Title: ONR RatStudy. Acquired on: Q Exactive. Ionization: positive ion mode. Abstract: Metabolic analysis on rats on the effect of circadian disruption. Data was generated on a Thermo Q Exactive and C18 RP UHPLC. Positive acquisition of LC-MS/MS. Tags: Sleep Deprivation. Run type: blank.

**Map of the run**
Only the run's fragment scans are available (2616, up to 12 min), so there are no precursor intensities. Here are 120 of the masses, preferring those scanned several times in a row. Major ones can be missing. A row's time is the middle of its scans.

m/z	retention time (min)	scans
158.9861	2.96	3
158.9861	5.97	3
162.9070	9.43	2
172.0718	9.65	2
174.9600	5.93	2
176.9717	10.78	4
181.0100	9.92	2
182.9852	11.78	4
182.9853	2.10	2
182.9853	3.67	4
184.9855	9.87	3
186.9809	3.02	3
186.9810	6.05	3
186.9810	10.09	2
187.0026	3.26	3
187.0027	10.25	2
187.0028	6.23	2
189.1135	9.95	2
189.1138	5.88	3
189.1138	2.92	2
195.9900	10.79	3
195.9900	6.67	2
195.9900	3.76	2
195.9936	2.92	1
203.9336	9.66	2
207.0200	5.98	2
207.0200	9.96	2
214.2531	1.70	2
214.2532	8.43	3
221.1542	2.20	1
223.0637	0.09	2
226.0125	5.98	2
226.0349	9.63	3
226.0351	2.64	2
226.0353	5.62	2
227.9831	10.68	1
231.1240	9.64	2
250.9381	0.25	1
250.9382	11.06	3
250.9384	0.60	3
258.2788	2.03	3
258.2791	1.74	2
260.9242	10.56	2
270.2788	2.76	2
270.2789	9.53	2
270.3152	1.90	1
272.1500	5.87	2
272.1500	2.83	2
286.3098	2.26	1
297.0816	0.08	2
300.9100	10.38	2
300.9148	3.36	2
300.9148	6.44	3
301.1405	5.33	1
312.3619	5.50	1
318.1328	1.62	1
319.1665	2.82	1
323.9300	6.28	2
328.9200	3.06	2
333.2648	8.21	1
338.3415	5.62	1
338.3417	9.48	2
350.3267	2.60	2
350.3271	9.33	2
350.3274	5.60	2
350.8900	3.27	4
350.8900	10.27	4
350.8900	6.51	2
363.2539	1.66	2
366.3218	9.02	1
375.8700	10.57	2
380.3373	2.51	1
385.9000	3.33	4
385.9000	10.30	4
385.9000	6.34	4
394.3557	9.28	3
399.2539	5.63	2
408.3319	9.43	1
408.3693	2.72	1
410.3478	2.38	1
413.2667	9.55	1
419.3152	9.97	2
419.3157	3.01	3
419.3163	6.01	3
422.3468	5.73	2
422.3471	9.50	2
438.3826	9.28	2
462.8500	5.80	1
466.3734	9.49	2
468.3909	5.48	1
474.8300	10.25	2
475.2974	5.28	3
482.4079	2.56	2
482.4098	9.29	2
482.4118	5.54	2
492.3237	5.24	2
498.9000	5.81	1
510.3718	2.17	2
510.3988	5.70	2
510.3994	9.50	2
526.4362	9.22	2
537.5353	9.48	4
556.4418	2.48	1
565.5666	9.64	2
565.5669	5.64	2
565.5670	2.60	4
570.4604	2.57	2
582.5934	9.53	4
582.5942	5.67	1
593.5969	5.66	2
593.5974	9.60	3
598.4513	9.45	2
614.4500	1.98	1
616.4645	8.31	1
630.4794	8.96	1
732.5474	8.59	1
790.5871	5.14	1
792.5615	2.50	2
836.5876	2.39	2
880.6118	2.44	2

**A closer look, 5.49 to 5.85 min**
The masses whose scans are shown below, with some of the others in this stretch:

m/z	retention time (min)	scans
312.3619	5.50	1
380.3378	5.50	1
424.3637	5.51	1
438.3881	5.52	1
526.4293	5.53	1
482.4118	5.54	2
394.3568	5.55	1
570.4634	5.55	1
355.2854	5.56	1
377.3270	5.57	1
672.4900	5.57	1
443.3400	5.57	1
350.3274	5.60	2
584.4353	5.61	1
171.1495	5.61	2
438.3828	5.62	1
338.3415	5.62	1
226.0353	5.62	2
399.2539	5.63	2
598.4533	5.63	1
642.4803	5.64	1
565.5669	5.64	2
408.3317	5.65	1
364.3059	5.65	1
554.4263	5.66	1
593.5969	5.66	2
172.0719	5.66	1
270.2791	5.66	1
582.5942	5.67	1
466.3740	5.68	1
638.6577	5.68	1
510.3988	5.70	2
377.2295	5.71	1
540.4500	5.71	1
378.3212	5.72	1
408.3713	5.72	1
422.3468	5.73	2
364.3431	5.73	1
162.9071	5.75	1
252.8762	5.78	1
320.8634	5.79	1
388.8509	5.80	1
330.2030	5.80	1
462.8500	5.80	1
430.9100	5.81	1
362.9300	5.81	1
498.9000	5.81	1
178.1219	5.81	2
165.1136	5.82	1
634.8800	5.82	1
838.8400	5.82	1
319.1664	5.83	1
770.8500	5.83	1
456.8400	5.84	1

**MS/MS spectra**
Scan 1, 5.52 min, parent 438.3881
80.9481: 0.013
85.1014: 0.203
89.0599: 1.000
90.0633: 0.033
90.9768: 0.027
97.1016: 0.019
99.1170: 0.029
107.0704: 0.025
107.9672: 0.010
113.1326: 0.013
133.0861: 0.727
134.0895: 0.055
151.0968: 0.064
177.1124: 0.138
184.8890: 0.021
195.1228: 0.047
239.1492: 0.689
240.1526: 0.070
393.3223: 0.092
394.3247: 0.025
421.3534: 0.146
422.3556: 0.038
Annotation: No confident match or formula.

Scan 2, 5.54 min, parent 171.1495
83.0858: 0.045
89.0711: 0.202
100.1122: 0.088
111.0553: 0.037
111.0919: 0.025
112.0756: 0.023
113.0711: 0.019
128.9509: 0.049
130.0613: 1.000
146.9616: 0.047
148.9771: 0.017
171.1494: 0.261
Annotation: Likely formula C9H18N2O ([M+H]+, ion C9H19N2O+). Much of the strong signal is not assigned to this ion.

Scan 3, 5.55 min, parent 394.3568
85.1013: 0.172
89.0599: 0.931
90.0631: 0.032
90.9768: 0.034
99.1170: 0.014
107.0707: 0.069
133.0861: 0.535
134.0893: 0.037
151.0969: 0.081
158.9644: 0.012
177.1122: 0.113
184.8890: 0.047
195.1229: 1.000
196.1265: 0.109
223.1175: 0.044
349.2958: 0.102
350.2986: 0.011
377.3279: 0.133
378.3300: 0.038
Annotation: No confident match or formula.

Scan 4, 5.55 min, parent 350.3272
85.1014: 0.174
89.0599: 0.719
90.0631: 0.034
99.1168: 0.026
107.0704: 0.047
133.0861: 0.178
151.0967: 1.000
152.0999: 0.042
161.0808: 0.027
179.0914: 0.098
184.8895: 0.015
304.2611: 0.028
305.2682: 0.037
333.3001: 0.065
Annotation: Likely formula C19H40O4 ([M+NH4]+, ion C19H44NO4+). (p = 0.96).
Annotated peaks:
333.3001: C19H41O4+ (loss of NH3)
151.0967: C6H15O4+ (loss of C13H29N)
107.0704: C4H11O3+
85.1014: C6H13+

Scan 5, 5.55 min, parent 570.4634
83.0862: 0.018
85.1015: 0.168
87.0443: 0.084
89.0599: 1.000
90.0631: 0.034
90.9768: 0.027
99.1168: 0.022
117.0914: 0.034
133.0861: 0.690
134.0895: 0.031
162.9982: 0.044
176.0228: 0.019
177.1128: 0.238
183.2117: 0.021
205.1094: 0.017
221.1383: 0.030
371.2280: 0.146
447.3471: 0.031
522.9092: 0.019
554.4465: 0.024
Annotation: Not annotated.

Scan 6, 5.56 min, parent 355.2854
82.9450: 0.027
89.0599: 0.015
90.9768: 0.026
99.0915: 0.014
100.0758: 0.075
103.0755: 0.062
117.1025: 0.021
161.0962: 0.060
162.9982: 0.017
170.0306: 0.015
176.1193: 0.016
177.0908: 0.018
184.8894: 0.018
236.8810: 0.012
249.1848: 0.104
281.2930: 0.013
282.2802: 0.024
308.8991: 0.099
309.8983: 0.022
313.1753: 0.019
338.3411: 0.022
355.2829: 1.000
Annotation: Elutes with scan 4, and the two masses fit one molecule, C19H40O4, as [M+NH4]+ there and [M+Na]+ here. Without that clue: The ion is C21H39O4+. A better scan would help confirm this.

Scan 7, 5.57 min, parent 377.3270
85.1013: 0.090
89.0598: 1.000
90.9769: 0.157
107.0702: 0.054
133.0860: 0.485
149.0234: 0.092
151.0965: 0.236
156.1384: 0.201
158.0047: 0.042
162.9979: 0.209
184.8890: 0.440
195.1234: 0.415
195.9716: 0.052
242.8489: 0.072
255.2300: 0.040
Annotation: Likely formula C21H44O5 ([M+H]+, ion C21H45O5+). (p = 0.94).
Annotated peaks:
195.1234: C8H19O5+ (loss of C13H26)
151.0965: C6H15O4+
107.0702: C4H11O3+
85.1013: C6H13+
Possible structures for C21H44O5 [M+H]+ (probability):
2-[2-[2-(2-tridecoxyethoxy)ethoxy]ethoxy]ethanol, CCCCCCCCCCCCCOCCOCCOCCOCCO 0.27
2-[2-[2-[2-(11-methyldodecoxy)ethoxy]ethoxy]ethoxy]ethanol, CC(C)CCCCCCCCCCOCCOCCOCCOCCO 0.03
none of these 0.70

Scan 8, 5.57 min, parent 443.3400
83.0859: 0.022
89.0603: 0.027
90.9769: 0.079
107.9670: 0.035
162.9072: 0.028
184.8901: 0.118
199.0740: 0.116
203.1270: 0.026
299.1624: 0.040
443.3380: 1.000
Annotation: Not annotated.

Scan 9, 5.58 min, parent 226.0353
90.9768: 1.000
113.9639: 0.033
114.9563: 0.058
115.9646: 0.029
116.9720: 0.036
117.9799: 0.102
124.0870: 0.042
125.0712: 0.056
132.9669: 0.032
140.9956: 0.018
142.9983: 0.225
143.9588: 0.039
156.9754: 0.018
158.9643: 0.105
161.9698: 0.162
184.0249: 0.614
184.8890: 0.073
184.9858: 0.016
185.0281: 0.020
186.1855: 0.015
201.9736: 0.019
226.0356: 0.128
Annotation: Likely inorganic or metal-containing ion. (p = 0.80)

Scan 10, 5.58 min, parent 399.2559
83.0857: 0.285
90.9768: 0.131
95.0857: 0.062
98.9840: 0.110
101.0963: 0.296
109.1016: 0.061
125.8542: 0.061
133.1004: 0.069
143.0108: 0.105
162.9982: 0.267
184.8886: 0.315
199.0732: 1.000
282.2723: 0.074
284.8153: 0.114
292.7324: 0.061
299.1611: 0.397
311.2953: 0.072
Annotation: Not annotated.

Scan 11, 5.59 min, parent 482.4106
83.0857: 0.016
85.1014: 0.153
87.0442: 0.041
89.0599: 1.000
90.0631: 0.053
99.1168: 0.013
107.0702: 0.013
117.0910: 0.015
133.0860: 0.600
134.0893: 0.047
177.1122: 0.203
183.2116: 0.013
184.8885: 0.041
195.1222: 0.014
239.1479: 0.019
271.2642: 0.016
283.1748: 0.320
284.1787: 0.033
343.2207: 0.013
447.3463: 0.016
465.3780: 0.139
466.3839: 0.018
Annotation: Unassigned.

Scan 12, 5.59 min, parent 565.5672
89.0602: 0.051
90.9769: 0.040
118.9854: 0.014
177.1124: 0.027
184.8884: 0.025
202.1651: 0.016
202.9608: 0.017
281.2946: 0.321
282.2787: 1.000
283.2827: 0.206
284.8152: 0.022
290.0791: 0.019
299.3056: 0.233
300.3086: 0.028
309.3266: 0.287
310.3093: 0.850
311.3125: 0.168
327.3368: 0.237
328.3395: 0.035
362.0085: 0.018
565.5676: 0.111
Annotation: Tentatively N-[2-(hexadecanoylamino)ethyl]octadecanamide, CCCCCCCCCCCCCCCCCC(=O)NCCNC(=O)CCCCCCCCCCCCCCC or a related isomer (C36H72N2O2, [M+H]+). (p = 0.52). Class: Fatty Acyls.
Annotated peaks:
565.5676: C36H73N2O2+ (precursor)
327.3368: C20H43N2O+
310.3093: C20H40NO+
309.3266: C20H41N2+
299.3056: C18H39N2O+
282.2787: C18H36NO+
281.2946: C18H37N2+
Possible structures for C36H72N2O2 [M+H]+ (probability):
N-[2-(hexadecanoylamino)ethyl]octadecanamide, CCCCCCCCCCCCCCCCCC(=O)NCCNC(=O)CCCCCCCCCCCCCCC 0.43
none of these 0.57

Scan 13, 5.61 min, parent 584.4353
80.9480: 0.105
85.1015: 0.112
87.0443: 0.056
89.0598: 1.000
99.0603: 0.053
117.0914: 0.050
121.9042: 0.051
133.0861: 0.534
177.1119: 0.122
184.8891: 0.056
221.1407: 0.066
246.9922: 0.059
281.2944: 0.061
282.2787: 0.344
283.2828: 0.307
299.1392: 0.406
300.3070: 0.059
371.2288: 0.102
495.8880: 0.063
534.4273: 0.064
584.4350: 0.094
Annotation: Best ion formula, uncertain: C29H62NO10+. (p = 0.58).
Annotated peaks:
584.4350: C29H62NO10+ (precursor)
371.2288: C16H35O9+
282.2787: C18H36NO+
177.1119: C8H17O4+
133.0861: C6H13O3+
117.0914: C6H13O2+
89.0598: C4H9O2+
87.0443: C4H7O2+
85.1015: C6H13+

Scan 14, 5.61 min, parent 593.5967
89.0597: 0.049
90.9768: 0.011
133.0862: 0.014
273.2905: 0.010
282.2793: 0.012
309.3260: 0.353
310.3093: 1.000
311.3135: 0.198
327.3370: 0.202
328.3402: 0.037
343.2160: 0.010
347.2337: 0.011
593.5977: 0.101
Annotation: Tentatively CCCCCCCCCCCCCCCCCC(=O)NCCNC(=O)CCCCCCCCCCCCCCCCC or a related isomer (C38H76N2O2, [M+H]+). (p = 0.52). Class: Fatty Acyls.
Annotated peaks:
593.5977: C38H77N2O2+ (precursor)
327.3370: C20H43N2O+
310.3093: C20H40NO+
309.3260: C20H41N2+
Possible structures for C38H76N2O2 [M+H]+ (probability):
CCCCCCCCCCCCCCCCCC(=O)NCCNC(=O)CCCCCCCCCCCCCCCCC 0.44
none of these 0.56

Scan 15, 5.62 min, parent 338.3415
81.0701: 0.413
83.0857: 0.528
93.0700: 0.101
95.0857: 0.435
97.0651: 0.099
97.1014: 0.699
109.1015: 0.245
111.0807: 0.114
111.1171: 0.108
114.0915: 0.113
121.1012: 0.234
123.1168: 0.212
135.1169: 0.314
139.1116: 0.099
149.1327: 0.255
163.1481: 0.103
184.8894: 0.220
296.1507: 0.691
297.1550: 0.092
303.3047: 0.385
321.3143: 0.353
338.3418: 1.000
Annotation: Likely formula C22H43NO ([M+H]+, ion C22H44NO+). (p = 0.94). Class: Fatty Acyls.
Annotated peaks:
338.3418: C22H44NO+ (precursor)
321.3143: C22H41O+ (loss of NH3)
303.3047: C22H39+ (loss of H2O + NH3)
163.1481: C12H19+
149.1327: C11H17+
139.1116: C9H15O+ (loss of C13H29N)
135.1169: C10H15+
123.1168: C9H15+
121.1012: C9H13+
114.0915: C6H12NO+
111.1171: C8H15+
111.0807: C7H11O+
109.1015: C8H13+
97.1014: C7H13+
97.0651: C6H9O+
95.0857: C7H11+
93.0700: C7H9+
83.0857: C6H11+
81.0701: C6H9+

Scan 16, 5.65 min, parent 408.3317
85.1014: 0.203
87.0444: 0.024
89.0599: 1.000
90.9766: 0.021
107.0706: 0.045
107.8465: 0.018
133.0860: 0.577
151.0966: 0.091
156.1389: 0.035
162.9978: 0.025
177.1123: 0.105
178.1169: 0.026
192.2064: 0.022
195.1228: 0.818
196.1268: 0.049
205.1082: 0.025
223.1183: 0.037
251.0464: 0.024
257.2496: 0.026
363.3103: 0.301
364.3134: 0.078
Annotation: Tentatively 2-[2-[2-(2-dodecoxyethoxy)ethoxy]ethoxy]ethyl formate, CCCCCCCCCCCCOCCOCCOCCOCCOC=O or a related isomer (C21H42O6, [M+NH4]+). (p = 0.52). Class: Carboxylic acids and derivatives.
Annotated peaks:
363.3103: C20H43O5+ (loss of CH3NO)
195.1228: C8H19O5+
151.0966: C6H15O4+
107.0706: C4H11O3+
85.1014: C6H13+
Possible structures for C21H42O6 [M+NH4]+ (probability):
2-[2-[2-(2-dodecoxyethoxy)ethoxy]ethoxy]ethyl formate, CCCCCCCCCCCCOCCOCCOCCOCCOC=O 0.48
none of these 0.52

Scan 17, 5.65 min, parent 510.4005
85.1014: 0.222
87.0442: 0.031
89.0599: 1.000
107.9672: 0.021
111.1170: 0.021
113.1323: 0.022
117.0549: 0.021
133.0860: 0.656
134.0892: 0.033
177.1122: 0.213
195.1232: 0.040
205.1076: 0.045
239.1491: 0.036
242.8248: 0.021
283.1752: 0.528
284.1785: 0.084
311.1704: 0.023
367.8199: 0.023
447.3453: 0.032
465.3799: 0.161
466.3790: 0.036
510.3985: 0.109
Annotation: Likely formula C26H52O8 ([M+NH4]+, ion C26H56NO8+). (p = 0.74).
Annotated peaks:
510.3985: C26H56NO8+ (precursor)
465.3799: C25H53O7+ (loss of CH3NO)
283.1752: C12H27O7+
205.1076: C9H17O5+
177.1122: C8H17O4+
133.0860: C6H13O3+
89.0599: C4H9O2+
85.1014: C6H13+

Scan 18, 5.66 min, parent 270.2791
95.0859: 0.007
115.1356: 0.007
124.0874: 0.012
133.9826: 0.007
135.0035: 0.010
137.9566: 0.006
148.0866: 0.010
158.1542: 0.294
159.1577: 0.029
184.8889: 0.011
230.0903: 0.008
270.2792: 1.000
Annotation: Likely formula C17H35NO ([M+H]+, ion C17H36NO+). (p = 0.86).
Annotated peaks:
270.2792: C17H36NO+ (precursor)
158.1542: C9H20NO+ (loss of C8H16)
Possible structures for C17H35NO [M+H]+ (probability):
N-octylnonanamide, CCCCCCCCNC(=O)CCCCCCCC 0.12
none of these 0.88

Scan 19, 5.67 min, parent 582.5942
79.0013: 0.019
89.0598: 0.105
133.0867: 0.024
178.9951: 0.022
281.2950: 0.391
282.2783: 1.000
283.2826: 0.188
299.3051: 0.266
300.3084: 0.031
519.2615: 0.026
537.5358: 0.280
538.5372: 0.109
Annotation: Elutes with scan 12, and the two masses fit one molecule, C36H72N2O2, as [M+H]+ there and [M+NH4]+ here. That would make the ion C36H76N3O2+.
Annotated peaks:
537.5358: C34H69N2O2+ (loss of C2H7N)
299.3051: C18H39N2O+
282.2783: C18H36NO+
281.2950: C18H37N2+
Possible structures for C36H72N2O2 [M+NH4]+ (probability):
N-[2-(hexadecanoylamino)ethyl]octadecanamide, CCCCCCCCCCCCCCCCCC(=O)NCCNC(=O)CCCCCCCCCCCCCCC 0.16
none of these 0.84

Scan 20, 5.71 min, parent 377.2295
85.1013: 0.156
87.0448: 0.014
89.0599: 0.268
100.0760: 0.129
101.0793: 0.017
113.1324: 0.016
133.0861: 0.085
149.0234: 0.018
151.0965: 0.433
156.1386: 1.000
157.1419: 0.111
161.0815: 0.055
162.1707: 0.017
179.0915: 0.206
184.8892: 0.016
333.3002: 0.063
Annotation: Candidate ion formulas, none certain: C17H33N2O7+ 0.24.

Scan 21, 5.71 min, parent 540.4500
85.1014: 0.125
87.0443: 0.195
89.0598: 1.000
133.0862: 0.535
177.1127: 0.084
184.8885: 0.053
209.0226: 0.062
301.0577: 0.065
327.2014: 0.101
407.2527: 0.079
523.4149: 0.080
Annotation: Tentatively CCCCCCCCCCCCCCOCCOCCOCCOCCOCCOCCOCCO or a related isomer (C28H58O8, [M+NH4]+). (p = 0.51). Class: Organooxygen compounds.
Annotated peaks:
327.2014: C14H31O8+
87.0443: C4H7O2+
85.1014: C6H13+
Possible structures for C28H58O8 [M+NH4]+ (probability):
CCCCCCCCCCCCCCOCCOCCOCCOCCOCCOCCOCCO 0.35
none of these 0.65

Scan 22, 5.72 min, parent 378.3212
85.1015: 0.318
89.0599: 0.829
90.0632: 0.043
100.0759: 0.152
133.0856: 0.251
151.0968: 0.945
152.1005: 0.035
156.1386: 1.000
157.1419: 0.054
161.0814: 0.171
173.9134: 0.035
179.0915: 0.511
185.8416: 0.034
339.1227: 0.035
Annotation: Best ion formula, uncertain: C20H44NO5+. (p = 0.64).
Annotated peaks:
179.0915: C7H15O5+ (loss of C13H29N)
161.0814: C7H13O4+
156.1386: C9H18NO+
151.0968: C6H15O4+
85.1015: C6H13+

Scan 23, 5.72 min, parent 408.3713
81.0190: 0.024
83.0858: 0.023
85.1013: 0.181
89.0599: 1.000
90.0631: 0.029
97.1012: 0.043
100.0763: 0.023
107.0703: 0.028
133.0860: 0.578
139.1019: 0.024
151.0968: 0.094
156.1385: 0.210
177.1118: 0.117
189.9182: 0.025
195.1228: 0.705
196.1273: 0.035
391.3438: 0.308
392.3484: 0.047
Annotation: The ion is C22H50NO5+. (p = 0.99). Class: Organooxygen compounds.
Annotated peaks:
391.3438: C22H47O5+ (loss of NH3)
195.1228: C8H19O5+
156.1385: C9H18NO+
151.0968: C6H15O4+
97.1012: C7H13+
85.1013: C6H13+

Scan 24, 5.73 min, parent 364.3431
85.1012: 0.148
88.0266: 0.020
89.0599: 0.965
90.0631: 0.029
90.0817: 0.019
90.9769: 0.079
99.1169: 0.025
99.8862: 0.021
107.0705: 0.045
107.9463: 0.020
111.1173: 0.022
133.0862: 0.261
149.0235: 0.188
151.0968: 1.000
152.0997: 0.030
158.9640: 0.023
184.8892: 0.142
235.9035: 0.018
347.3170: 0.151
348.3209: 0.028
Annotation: Tentatively 2-[2-(2-tetradecoxyethoxy)ethoxy]ethanol, CCCCCCCCCCCCCCOCCOCCOCCO or a related isomer (C20H42O4, [M+NH4]+). (p = 0.53). Class: Organooxygen compounds.
Annotated peaks:
347.3170: C20H43O4+ (loss of NH3)
151.0968: C6H15O4+
107.0705: C4H11O3+
85.1012: C6H13+
Possible structures for C20H42O4 [M+NH4]+ (probability):
2-[2-(2-tetradecoxyethoxy)ethoxy]ethanol, CCCCCCCCCCCCCCOCCOCCOCCO 0.36
none of these 0.64

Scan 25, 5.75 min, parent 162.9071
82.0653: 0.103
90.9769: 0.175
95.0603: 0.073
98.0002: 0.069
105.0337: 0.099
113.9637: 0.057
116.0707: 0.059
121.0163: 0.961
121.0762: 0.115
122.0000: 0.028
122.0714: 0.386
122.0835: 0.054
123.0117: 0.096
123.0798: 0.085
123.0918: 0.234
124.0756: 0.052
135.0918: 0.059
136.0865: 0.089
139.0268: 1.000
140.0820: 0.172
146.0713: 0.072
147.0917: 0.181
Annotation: No confident match or formula.

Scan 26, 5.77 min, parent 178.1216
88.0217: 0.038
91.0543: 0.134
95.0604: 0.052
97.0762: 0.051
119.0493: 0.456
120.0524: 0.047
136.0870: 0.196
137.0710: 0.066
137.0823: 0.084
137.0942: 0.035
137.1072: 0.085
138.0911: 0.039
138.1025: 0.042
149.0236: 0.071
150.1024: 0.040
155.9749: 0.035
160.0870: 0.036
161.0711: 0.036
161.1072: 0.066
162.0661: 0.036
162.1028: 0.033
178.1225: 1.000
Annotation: The ion is C11H16NO+. A better scan would help confirm this.

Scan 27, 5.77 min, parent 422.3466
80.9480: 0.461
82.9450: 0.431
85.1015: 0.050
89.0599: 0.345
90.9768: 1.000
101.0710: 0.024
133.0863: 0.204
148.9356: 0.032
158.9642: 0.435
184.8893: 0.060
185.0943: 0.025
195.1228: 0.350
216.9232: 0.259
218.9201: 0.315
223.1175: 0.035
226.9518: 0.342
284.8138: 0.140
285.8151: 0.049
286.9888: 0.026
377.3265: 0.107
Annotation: The ion is C22H48NO6+. A better scan would help confirm this. Much of the strong signal is not assigned to this ion.

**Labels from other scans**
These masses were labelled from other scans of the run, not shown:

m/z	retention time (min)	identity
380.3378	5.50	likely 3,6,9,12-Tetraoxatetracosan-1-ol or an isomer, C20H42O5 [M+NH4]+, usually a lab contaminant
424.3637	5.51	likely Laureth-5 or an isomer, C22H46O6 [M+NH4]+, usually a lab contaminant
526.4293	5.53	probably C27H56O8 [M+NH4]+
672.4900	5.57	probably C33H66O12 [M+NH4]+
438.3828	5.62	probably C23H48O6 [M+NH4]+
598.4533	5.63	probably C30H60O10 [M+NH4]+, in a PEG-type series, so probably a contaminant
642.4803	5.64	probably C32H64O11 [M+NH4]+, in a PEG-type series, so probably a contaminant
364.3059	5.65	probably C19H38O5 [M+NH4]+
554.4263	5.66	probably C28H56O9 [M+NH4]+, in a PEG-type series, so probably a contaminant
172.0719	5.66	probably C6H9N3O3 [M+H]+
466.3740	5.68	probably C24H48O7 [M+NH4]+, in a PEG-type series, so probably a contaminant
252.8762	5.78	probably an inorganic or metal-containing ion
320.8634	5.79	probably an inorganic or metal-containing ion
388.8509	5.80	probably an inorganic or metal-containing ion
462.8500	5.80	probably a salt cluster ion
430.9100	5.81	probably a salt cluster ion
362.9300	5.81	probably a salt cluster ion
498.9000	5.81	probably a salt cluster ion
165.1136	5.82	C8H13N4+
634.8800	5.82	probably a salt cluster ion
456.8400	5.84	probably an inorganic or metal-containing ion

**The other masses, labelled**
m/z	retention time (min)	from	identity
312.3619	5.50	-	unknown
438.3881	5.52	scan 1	unknown
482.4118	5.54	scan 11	unknown
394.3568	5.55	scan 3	unknown
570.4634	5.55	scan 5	unknown
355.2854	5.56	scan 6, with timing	probably C21H39O4+, though it may just be [M+Na]+ of the molecule that gives 350.3274 (C19H40O4)
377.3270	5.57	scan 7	probably C21H44O5 [M+H]+
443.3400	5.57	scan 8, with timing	probably [M+Na]+ of the molecule that gives 438.3828 (C23H48O6)
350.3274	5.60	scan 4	probably C19H40O4 [M+NH4]+
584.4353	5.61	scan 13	tentatively C29H62NO10+
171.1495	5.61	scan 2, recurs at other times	probably C9H18N2O [M+H]+ (the spectrum may be mixed) (perhaps background, or a peak's tail)
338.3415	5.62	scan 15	probably C22H43NO [M+H]+
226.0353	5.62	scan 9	probably an inorganic or metal-containing ion
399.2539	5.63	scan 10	unknown
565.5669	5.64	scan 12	tentatively N-[2-(hexadecanoylamino)ethyl]octadecanamide or an isomer, C36H72N2O2 [M+H]+, usually a lab contaminant
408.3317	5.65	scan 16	tentatively 2-[2-[2-(2-dodecoxyethoxy)ethoxy]ethoxy]ethyl formate or an isomer, C21H42O6 [M+NH4]+, usually a lab contaminant
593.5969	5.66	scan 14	tentatively CCCCCCCCCCCCCCCCCC(=O)NCCNC(=O)CCCCCCCCCCCCCCCCC or an isomer, C38H76N2O2 [M+H]+, usually a lab contaminant
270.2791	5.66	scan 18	probably C17H35NO [M+H]+
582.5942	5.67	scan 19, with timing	probably [M+NH4]+ of the molecule that gives 565.5669 (tentatively N-[2-(hexadecanoylamino)ethyl]octadecanamide or an isomer), usually a lab contaminant
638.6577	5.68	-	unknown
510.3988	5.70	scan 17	probably C26H52O8 [M+NH4]+, in a PEG-type series, so probably a contaminant
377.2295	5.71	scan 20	unknown
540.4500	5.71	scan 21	tentatively CCCCCCCCCCCCCCOCCOCCOCCOCCOCCOCCOCCO or an isomer, C28H58O8 [M+NH4]+, usually a lab contaminant
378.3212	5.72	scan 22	tentatively C20H44NO5+, in a PEG-type series, so probably a contaminant
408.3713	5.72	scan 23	C22H50NO5+
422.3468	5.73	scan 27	probably C22H48NO6+ (the spectrum may be mixed), in a PEG-type series, so probably a contaminant
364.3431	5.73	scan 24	tentatively 2-[2-(2-tetradecoxyethoxy)ethoxy]ethanol or an isomer, C20H42O4 [M+NH4]+, usually a lab contaminant
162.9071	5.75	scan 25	unknown
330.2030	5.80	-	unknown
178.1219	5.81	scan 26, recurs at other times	probably C11H16NO+ (perhaps background, or a peak's tail)
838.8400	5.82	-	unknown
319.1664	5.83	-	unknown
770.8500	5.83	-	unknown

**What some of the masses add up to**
- At 5.62 min, 2 masses probably come from one molecule, C23H48O6: 438.3828 [M+NH4]+ and 443.3400 [M+Na]+.
- At 5.64 min, 2 masses probably come from one molecule, tentatively N-[2-(hexadecanoylamino)ethyl]octadecanamide or an isomer (C36H72N2O2), usually a lab contaminant: 565.5669 [M+H]+ and 582.5942 [M+NH4]+.